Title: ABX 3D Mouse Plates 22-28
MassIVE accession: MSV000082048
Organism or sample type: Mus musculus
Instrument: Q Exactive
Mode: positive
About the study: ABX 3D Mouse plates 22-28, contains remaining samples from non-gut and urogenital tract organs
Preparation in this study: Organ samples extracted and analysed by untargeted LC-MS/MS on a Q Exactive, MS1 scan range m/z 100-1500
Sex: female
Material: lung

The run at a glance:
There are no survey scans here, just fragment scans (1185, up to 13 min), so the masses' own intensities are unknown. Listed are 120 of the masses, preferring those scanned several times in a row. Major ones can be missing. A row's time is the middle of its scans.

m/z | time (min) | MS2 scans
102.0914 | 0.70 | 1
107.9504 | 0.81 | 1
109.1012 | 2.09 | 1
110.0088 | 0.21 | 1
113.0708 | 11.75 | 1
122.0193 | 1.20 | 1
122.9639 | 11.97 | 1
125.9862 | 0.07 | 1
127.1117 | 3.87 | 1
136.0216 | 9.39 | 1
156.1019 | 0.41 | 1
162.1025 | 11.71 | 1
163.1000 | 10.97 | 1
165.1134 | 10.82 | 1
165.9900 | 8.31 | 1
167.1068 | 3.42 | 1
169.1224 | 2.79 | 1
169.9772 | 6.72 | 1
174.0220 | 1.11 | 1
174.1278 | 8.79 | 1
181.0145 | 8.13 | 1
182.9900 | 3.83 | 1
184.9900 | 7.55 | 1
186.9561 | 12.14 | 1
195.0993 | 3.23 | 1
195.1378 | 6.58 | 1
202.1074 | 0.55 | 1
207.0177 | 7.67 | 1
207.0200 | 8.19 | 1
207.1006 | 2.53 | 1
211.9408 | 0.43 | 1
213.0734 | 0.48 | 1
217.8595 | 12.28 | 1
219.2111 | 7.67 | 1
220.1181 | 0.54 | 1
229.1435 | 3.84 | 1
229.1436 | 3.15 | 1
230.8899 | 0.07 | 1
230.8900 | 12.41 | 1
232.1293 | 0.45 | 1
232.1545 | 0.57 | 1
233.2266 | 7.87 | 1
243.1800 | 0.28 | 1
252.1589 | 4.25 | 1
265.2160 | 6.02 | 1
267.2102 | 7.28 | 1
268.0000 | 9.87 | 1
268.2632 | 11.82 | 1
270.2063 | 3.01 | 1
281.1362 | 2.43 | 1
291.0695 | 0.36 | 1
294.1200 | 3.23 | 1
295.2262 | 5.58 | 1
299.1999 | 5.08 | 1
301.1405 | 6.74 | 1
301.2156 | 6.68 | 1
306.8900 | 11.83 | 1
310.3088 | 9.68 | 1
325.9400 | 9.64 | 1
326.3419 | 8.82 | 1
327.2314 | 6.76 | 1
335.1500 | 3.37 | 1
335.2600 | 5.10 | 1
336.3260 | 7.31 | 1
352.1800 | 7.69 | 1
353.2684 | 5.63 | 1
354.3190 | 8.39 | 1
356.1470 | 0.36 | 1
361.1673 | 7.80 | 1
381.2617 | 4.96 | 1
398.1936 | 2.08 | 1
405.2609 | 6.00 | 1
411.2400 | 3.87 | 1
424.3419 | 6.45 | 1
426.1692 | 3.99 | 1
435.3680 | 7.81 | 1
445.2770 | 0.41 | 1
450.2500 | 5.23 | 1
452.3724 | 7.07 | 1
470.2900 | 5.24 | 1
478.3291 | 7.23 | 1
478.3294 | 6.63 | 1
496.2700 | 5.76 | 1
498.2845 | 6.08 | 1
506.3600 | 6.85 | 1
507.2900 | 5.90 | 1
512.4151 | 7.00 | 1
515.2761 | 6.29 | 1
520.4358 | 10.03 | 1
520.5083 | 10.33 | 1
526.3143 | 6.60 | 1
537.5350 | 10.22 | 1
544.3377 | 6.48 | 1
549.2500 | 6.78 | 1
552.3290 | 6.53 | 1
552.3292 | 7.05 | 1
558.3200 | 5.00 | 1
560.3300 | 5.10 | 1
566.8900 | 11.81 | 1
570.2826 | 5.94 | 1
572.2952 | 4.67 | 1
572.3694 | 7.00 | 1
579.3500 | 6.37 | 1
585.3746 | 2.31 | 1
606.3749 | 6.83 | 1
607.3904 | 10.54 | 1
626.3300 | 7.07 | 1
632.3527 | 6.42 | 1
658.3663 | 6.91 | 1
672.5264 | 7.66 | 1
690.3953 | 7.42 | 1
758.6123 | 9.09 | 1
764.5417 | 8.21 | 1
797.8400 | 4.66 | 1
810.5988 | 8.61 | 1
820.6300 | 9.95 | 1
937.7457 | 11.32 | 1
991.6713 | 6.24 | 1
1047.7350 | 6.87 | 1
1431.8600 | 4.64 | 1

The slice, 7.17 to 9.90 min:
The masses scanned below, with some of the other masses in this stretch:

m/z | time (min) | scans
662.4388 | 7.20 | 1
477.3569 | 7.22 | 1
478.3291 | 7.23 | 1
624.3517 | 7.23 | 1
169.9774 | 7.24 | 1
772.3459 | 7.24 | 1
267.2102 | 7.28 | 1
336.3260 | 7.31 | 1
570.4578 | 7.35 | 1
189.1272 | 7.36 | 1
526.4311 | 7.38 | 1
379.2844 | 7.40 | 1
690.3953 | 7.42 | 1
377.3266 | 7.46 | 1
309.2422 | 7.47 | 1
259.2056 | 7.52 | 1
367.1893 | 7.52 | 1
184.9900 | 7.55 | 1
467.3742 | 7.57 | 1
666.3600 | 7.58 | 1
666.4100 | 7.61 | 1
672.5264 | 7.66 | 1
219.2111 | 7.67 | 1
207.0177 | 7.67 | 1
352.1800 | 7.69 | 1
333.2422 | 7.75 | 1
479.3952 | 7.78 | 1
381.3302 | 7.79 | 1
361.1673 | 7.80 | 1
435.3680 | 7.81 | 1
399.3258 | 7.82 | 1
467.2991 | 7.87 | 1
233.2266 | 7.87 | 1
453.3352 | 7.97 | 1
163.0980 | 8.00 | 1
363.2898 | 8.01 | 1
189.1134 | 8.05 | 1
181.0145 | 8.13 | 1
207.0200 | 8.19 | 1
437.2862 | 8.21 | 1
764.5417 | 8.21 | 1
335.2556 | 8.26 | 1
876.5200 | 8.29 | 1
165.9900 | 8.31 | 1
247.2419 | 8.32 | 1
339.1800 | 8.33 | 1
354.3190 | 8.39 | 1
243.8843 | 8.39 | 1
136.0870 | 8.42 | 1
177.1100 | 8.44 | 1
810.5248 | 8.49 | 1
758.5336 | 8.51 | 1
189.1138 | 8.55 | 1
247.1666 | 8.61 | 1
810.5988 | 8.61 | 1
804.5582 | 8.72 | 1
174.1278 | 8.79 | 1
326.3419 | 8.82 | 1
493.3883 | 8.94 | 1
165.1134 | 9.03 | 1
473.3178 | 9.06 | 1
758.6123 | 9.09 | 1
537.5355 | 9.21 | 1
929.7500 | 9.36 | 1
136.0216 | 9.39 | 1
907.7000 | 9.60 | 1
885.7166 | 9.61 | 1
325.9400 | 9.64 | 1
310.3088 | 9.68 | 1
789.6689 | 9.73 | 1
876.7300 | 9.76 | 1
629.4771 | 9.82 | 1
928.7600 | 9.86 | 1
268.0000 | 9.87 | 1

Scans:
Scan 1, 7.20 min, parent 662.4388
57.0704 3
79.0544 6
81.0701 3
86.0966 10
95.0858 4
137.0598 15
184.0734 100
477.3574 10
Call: Probably PS O-28:2, C34H64NO9P, as [M+H]+.
Annotated peaks:
- 79.0544 C6H7+
- 86.0966 C5H12N+
- 137.0598 C8H9O2+
- 184.0734 C5H15NO4P+
- 477.3574 C29H49O5+

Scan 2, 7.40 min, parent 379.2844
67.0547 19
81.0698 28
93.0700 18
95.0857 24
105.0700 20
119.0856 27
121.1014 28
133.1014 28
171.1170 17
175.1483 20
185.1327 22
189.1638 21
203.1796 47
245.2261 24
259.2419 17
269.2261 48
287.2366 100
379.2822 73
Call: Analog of MG 18:3; mass difference +26.0157, +C2H2. 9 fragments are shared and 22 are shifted. Formula C23H38O4, [M+H]+. Treat the relationship as a lead only.
Annotated peaks:
- 67.0547 C5H7+
- 81.0698 C6H9+
- 93.0700 C7H9+
- 95.0857 C7H11+
- 105.0700 C8H9+
- 119.0856 C9H11+
- 121.1014 C9H13+
- 133.1014 C10H13+
- 171.1170 C13H15+
- 175.1483 C13H19+
- 185.1327 C14H17+
- 189.1638 C14H21+
- 203.1796 C15H23+
- 259.2419 C19H31+
- 269.2261 C20H29+
- 287.2366 C20H31O+ (loss of C3H8O3)
- 379.2822 C23H39O4+ precursor

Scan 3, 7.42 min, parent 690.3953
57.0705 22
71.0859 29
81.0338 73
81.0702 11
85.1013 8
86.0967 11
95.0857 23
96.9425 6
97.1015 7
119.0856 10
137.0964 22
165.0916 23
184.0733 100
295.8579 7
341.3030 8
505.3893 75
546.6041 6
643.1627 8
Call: Formula candidates: C36H56N3O10+, score 0.13. Fragments with one fitting formula: 165.0916 C10H13O2+, 137.0964 C9H13O+, 119.0856 C9H11+, 97.1015 C7H13+, 95.0857 C7H11+, 86.0967 C5H12N+, 85.1013 C6H13+, 81.0702 C6H9+, 81.0338 C5H5O+, 71.0859 C5H11+, 57.0705 C4H9+.

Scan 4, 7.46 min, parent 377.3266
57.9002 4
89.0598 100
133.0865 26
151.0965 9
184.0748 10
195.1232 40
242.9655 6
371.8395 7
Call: Likely formula C21H44O5 ([M+H]+, ion C21H45O5+).
Chance of each structure for C21H44O5 [M+H]+:
- 2-[2-[2-(2-tridecoxyethoxy)ethoxy]ethoxy]ethanol, CCCCCCCCCCCCCOCCOCCOCCOCCO, p=0.46
- 2-[2-[2-[2-(11-methyldodecoxy)ethoxy]ethoxy]ethoxy]ethanol, CC(C)CCCCCCCCCCOCCOCCOCCOCCO, p=0.03
- not listed, p=0.51
Annotated peaks:
- 151.0965 C6H15O4+
- 195.1232 C8H19O5+

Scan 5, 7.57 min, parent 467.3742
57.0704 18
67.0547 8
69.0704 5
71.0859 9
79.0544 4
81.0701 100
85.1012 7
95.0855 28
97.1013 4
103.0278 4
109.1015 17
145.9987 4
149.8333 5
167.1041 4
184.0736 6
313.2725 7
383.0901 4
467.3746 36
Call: Ion formula probably C28H51O5+.
Annotated peaks:
- 57.0704 C4H9+
- 67.0547 C5H7+
- 69.0704 C5H9+
- 71.0859 C5H11+
- 79.0544 C6H7+
- 81.0701 C6H9+
- 85.1012 C6H13+
- 95.0855 C7H11+
- 109.1015 C8H13+
- 313.2725 C19H37O3+
- 467.3746 C28H51O5+ precursor

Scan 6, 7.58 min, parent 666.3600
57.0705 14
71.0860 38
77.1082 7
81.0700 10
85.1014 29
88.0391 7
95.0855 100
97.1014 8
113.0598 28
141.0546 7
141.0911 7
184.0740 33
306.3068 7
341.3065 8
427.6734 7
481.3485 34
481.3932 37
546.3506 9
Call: Tentatively the lipid PS 25:2;O2 (C31H56NO12P, [M+H]+). This scan alone may not settle the call.
Annotated peaks:
- 57.0705 C4H9+
- 71.0860 C5H11+
- 81.0700 C6H9+
- 85.1014 C6H13+
- 88.0391 C3H6NO2+
- 95.0855 C7H11+
- 97.1014 C7H13+
- 113.0598 C6H9O2+
- 141.0546 C7H9O3+
- 141.0911 C8H13O2+
- 184.0740 C5H15NO4P+
- 341.3065 C21H41O3+

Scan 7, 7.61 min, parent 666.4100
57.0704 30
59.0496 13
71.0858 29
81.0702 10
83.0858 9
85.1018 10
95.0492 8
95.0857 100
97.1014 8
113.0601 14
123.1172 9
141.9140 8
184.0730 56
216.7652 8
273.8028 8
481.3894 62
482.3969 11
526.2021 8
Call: Lipid: PC 28:6 (C36H60NO8P, [M+H]+).
Annotated peaks:
- 57.0704 C4H9+
- 59.0496 C3H7O+
- 71.0858 C5H11+
- 81.0702 C6H9+
- 83.0858 C6H11+
- 85.1018 C6H13+
- 95.0492 C6H7O+
- 95.0857 C7H11+
- 97.1014 C7H13+
- 113.0601 C6H9O2+
- 123.1172 C9H15+
- 184.0730 C5H15NO4P+
- 481.3894 C29H53O5+

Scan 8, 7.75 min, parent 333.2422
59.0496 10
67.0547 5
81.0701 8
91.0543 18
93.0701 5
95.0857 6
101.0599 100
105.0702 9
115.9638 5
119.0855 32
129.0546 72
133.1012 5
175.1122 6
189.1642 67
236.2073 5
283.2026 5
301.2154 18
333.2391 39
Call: Tentatively the lipid FA 20:5;O methyl ester (C21H32O3, [M+H]+).
Annotated peaks:
- 59.0496 C3H7O+
- 67.0547 C5H7+
- 81.0701 C6H9+
- 91.0543 C7H7+
- 93.0701 C7H9+
- 95.0857 C7H11+
- 101.0599 C5H9O2+
- 105.0702 C8H9+
- 119.0855 C9H11+
- 129.0546 C6H9O3+
- 133.1012 C10H13+
- 175.1122 C12H15O+
- 189.1642 C14H21+
- 301.2154 C20H29O2+ (loss of CH4O)
- 333.2391 C21H33O3+ precursor

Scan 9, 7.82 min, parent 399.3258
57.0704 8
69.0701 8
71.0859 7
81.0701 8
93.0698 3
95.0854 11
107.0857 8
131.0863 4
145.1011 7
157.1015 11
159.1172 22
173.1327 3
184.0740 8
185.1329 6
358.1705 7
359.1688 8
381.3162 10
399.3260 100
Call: Formula only (level 4): ion C27H43O2+; adduct uncertain.
Annotated peaks:
- 57.0704 C4H9+
- 69.0701 C5H9+
- 71.0859 C5H11+
- 81.0701 C6H9+
- 93.0698 C7H9+
- 95.0854 C7H11+
- 107.0857 C8H11+
- 131.0863 C10H11+
- 145.1011 C11H13+
- 157.1015 C12H13+
- 159.1172 C12H15+
- 173.1327 C13H17+
- 185.1329 C14H17+
- 381.3162 C27H41O+ (loss of H2O)
- 399.3260 C27H43O2+ precursor

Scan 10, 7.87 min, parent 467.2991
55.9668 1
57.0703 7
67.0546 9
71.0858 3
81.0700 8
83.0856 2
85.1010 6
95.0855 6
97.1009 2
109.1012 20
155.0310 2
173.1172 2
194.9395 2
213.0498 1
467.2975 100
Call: Formula candidates: C26H43O7+, score 0.57. Assuming C26H43O7+: fragment formulas: 173.1172 C9H17O3+, 109.1012 C8H13+, 97.1009 C7H13+, 95.0855 C7H11+, 85.1010 C6H13+, 83.0856 C6H11+, 81.0700 C6H9+, 71.0858 C5H11+, 67.0546 C5H7+, 57.0703 C4H9+.

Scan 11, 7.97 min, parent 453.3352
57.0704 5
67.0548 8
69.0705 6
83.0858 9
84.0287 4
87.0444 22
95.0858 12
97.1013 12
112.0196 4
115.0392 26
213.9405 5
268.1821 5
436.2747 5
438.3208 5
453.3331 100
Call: Formula candidates: C30H45O3+, score 0.84. Assuming C30H45O3+: peaks explained: 115.0392 C5H7O3+, 97.1013 C7H13+, 95.0858 C7H11+, 87.0444 C4H7O2+, 83.0858 C6H11+, 69.0705 C5H9+, 67.0548 C5H7+, 57.0704 C4H9+.

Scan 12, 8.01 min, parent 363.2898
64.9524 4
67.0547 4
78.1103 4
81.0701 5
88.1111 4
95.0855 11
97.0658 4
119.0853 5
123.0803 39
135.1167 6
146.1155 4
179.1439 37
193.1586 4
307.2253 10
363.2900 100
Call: Ion formula C23H39O3+; adduct and structure open. Likely class: Fatty Acyls.
Annotated peaks:
- 67.0547 C5H7+
- 81.0701 C6H9+
- 95.0855 C7H11+
- 97.0658 C6H9O+
- 119.0853 C9H11+
- 123.0803 C8H11O+
- 135.1167 C10H15+
- 179.1439 C12H19O+
- 193.1586 C13H21O+
- 363.2900 C23H39O3+ precursor

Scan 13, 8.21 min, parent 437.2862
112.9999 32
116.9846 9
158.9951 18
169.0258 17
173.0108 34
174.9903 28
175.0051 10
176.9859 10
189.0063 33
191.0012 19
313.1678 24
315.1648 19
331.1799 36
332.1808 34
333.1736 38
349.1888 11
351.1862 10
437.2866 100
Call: Unknown.

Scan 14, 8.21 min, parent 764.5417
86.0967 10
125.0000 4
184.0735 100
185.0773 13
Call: Ion formula probably C40H79NO10P+. Likely class: Glycerophospholipids.
Annotated peaks:
- 86.0967 C5H12N+
- 184.0735 C5H15NO4P+

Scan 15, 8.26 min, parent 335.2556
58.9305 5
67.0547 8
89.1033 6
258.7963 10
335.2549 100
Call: Ion formula C19H36NaO3+; adduct and structure open. Another ion of the same compound would help confirm this.

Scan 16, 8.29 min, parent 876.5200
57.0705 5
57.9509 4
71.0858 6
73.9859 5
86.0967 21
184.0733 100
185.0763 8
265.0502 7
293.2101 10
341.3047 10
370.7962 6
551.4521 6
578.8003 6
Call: Fragments with one fitting formula: 86.0967 C5H12N+, 71.0858 C5H11+.

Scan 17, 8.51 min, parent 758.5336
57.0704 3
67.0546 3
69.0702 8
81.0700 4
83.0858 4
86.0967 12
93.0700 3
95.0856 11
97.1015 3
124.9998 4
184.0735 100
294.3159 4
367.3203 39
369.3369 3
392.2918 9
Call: Ion formula probably C41H77NO9P+.
Annotated peaks:
- 69.0702 C5H9+
- 86.0967 C5H12N+
- 95.0856 C7H11+
- 184.0735 C5H15NO4P+
- 367.3203 C23H43O3+
- 392.2918 C20H43NO4P+

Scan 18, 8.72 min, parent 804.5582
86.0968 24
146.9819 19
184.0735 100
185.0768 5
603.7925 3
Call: Lipid PC 38:7 (C46H78NO8P, [M+H]+); chains and positions are not fixed.
Annotated peaks:
- 86.0968 C5H12N+
- 184.0735 C5H15NO4P+

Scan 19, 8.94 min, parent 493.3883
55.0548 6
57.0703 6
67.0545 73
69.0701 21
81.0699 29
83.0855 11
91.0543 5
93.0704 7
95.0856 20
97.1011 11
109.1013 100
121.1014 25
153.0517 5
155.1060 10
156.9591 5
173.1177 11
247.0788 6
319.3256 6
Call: Ion formula C30H53O5+; adduct and structure open.
Annotated peaks:
- 55.0548 C4H7+
- 57.0703 C4H9+
- 67.0545 C5H7+
- 69.0701 C5H9+
- 81.0699 C6H9+
- 83.0855 C6H11+
- 91.0543 C7H7+
- 93.0704 C7H9+
- 95.0856 C7H11+
- 97.1011 C7H13+
- 109.1013 C8H13+
- 121.1014 C9H13+
- 155.1060 C9H15O2+
- 173.1177 C9H17O3+

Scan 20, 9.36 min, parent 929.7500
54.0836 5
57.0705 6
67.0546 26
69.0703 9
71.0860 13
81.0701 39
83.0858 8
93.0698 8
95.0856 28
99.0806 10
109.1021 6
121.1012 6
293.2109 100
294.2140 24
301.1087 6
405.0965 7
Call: Fragments with one fitting formula: 121.1012 C9H13+, 99.0806 C6H11O+, 95.0856 C7H11+, 93.0698 C7H9+, 83.0858 C6H11+, 81.0701 C6H9+, 71.0860 C5H11+, 69.0703 C5H9+, 67.0546 C5H7+, 57.0705 C4H9+.

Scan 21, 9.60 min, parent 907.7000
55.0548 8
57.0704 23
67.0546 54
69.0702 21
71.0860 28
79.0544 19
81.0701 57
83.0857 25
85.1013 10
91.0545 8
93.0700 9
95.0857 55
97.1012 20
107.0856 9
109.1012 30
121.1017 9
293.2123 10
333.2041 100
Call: Ion formula probably C55H96NaO8+.
Annotated peaks:
- 55.0548 C4H7+
- 57.0704 C4H9+
- 67.0546 C5H7+
- 69.0702 C5H9+
- 71.0860 C5H11+
- 79.0544 C6H7+
- 81.0701 C6H9+
- 83.0857 C6H11+
- 85.1013 C6H13+
- 91.0545 C7H7+
- 93.0700 C7H9+
- 95.0857 C7H11+
- 97.1012 C7H13+
- 107.0856 C8H11+
- 109.1012 C8H13+
- 121.1017 C9H13+
- 293.2123 C18H29O3+
- 333.2041 C18H30NaO4+

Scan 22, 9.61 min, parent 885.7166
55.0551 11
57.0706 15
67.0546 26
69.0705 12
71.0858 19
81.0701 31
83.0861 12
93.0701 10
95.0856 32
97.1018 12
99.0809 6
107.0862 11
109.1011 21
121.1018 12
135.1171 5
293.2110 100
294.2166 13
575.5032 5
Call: Ion formula probably C55H97O8+. Another ion of the same compound would help confirm this.
Annotated peaks:
- 55.0551 C4H7+
- 57.0706 C4H9+
- 67.0546 C5H7+
- 69.0705 C5H9+
- 71.0858 C5H11+
- 81.0701 C6H9+
- 83.0861 C6H11+
- 93.0701 C7H9+
- 95.0856 C7H11+
- 97.1018 C7H13+
- 99.0809 C6H11O+
- 107.0862 C8H11+
- 109.1011 C8H13+
- 121.1018 C9H13+
- 135.1171 C10H15+
- 293.2110 C18H29O3+
- 575.5032 C37H67O4+

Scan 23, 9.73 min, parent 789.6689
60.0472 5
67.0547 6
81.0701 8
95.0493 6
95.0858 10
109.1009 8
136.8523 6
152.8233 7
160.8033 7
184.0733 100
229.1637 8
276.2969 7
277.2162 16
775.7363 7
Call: Fragments with one fitting formula: 109.1009 C8H13+, 95.0858 C7H11+, 95.0493 C6H7O+, 81.0701 C6H9+, 67.0547 C5H7+.

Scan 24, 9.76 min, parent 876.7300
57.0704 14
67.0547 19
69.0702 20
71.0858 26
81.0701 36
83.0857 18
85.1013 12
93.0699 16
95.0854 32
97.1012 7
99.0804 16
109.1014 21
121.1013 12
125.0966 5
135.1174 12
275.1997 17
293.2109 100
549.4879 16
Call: Ion formula probably C53H98NO8+.
Annotated peaks:
- 57.0704 C4H9+
- 67.0547 C5H7+
- 69.0702 C5H9+
- 71.0858 C5H11+
- 81.0701 C6H9+
- 83.0857 C6H11+
- 85.1013 C6H13+
- 93.0699 C7H9+
- 95.0854 C7H11+
- 97.1012 C7H13+
- 99.0804 C6H11O+
- 109.1014 C8H13+
- 121.1013 C9H13+
- 125.0966 C8H13O+
- 135.1174 C10H15+
- 275.1997 C18H27O2+
- 293.2109 C18H29O3+
- 549.4879 C35H65O4+

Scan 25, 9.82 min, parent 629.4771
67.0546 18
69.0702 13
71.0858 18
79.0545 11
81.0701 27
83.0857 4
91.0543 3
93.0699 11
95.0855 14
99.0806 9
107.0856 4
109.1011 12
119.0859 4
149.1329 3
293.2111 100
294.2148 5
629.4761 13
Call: Formula candidates: C39H65O6+, score 0.82. If right, neutral C39H64O6, [M+H]+. Assuming C39H65O6+: fragment formulas: 293.2111 C18H29O3+, 109.1011 C8H13+, 99.0806 C6H11O+, 95.0855 C7H11+, 93.0699 C7H9+, 81.0701 C6H9+, 79.0545 C6H7+, 71.0858 C5H11+, 69.0702 C5H9+, 67.0546 C5H7+.

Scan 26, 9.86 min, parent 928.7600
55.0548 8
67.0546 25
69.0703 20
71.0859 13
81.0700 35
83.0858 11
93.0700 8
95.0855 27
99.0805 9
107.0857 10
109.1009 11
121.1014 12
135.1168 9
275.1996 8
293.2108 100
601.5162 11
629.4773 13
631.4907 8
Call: Ion formula probably C57H102NO8+.
Annotated peaks:
- 55.0548 C4H7+
- 67.0546 C5H7+
- 69.0703 C5H9+
- 71.0859 C5H11+
- 81.0700 C6H9+
- 83.0858 C6H11+
- 93.0700 C7H9+
- 95.0855 C7H11+
- 99.0805 C6H11O+
- 107.0857 C8H11+
- 109.1009 C8H13+
- 121.1014 C9H13+
- 135.1168 C10H15+
- 275.1996 C18H27O2+
- 293.2108 C18H29O3+
- 629.4773 C39H65O6+

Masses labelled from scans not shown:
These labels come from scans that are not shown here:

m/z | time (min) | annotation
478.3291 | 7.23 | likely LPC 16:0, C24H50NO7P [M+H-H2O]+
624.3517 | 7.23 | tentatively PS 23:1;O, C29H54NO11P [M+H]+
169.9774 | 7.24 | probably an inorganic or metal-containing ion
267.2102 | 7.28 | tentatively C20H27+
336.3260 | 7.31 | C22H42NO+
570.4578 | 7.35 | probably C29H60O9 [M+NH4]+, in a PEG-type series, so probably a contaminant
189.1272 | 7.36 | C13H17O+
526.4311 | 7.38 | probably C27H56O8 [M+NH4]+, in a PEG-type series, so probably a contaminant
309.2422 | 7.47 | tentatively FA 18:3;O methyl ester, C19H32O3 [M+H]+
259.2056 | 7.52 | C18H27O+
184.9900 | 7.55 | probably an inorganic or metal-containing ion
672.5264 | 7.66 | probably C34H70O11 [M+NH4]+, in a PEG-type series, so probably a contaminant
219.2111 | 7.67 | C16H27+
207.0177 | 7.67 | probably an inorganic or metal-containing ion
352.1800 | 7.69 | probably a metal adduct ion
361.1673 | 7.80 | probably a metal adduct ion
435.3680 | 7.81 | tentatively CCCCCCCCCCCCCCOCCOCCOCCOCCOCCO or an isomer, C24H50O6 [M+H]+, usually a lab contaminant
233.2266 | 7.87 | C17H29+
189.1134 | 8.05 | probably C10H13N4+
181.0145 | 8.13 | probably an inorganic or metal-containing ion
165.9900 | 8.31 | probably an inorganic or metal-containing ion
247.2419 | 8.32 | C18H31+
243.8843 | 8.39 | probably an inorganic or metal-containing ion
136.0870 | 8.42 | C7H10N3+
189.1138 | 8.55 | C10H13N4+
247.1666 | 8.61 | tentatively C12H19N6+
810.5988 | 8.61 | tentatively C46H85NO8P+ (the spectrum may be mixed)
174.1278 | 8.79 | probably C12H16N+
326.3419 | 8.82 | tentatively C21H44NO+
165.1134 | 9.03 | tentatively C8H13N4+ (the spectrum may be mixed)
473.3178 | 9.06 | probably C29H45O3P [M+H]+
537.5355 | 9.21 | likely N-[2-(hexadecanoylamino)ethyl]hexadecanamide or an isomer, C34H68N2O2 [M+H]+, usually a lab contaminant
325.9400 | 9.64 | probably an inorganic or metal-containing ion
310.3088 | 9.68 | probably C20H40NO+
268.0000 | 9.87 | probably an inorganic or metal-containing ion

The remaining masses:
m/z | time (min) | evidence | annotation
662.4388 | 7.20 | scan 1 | likely PS O-28:2, C34H64NO9P [M+H]+
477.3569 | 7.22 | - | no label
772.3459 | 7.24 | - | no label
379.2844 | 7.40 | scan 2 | probably C23H38O4 [M+H]+
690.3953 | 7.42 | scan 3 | no label
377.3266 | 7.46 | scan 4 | probably C21H44O5 [M+H]+
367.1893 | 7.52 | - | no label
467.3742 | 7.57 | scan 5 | tentatively C28H51O5+
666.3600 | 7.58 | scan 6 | tentatively PS 25:2;O2, C31H56NO12P [M+H]+
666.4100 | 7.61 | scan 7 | PC 28:6, C36H60NO8P [M+H]+
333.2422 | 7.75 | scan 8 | tentatively FA 20:5;O methyl ester, C21H32O3 [M+H]+
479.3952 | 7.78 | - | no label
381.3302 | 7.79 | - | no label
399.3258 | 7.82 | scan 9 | C27H43O2+
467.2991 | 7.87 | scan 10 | no label
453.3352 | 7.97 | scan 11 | no label
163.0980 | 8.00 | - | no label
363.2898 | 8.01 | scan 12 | C23H39O3+
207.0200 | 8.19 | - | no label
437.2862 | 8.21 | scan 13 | no label
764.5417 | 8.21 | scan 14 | tentatively C40H79NO10P+
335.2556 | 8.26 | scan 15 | probably C19H36NaO3+
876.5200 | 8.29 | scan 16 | no label
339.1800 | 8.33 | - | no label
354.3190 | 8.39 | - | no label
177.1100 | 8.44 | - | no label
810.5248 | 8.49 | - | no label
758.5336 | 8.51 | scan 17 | tentatively C41H77NO9P+
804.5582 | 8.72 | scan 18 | PC 38:7, C46H78NO8P [M+H]+
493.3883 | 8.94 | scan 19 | C30H53O5+
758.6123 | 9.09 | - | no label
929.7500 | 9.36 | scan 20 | no label
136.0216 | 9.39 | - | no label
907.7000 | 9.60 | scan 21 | tentatively C55H96NaO8+
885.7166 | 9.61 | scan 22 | tentatively C55H97O8+
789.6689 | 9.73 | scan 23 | no label
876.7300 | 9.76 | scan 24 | tentatively C53H98NO8+
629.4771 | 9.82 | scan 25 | no label
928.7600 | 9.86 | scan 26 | tentatively C57H102NO8+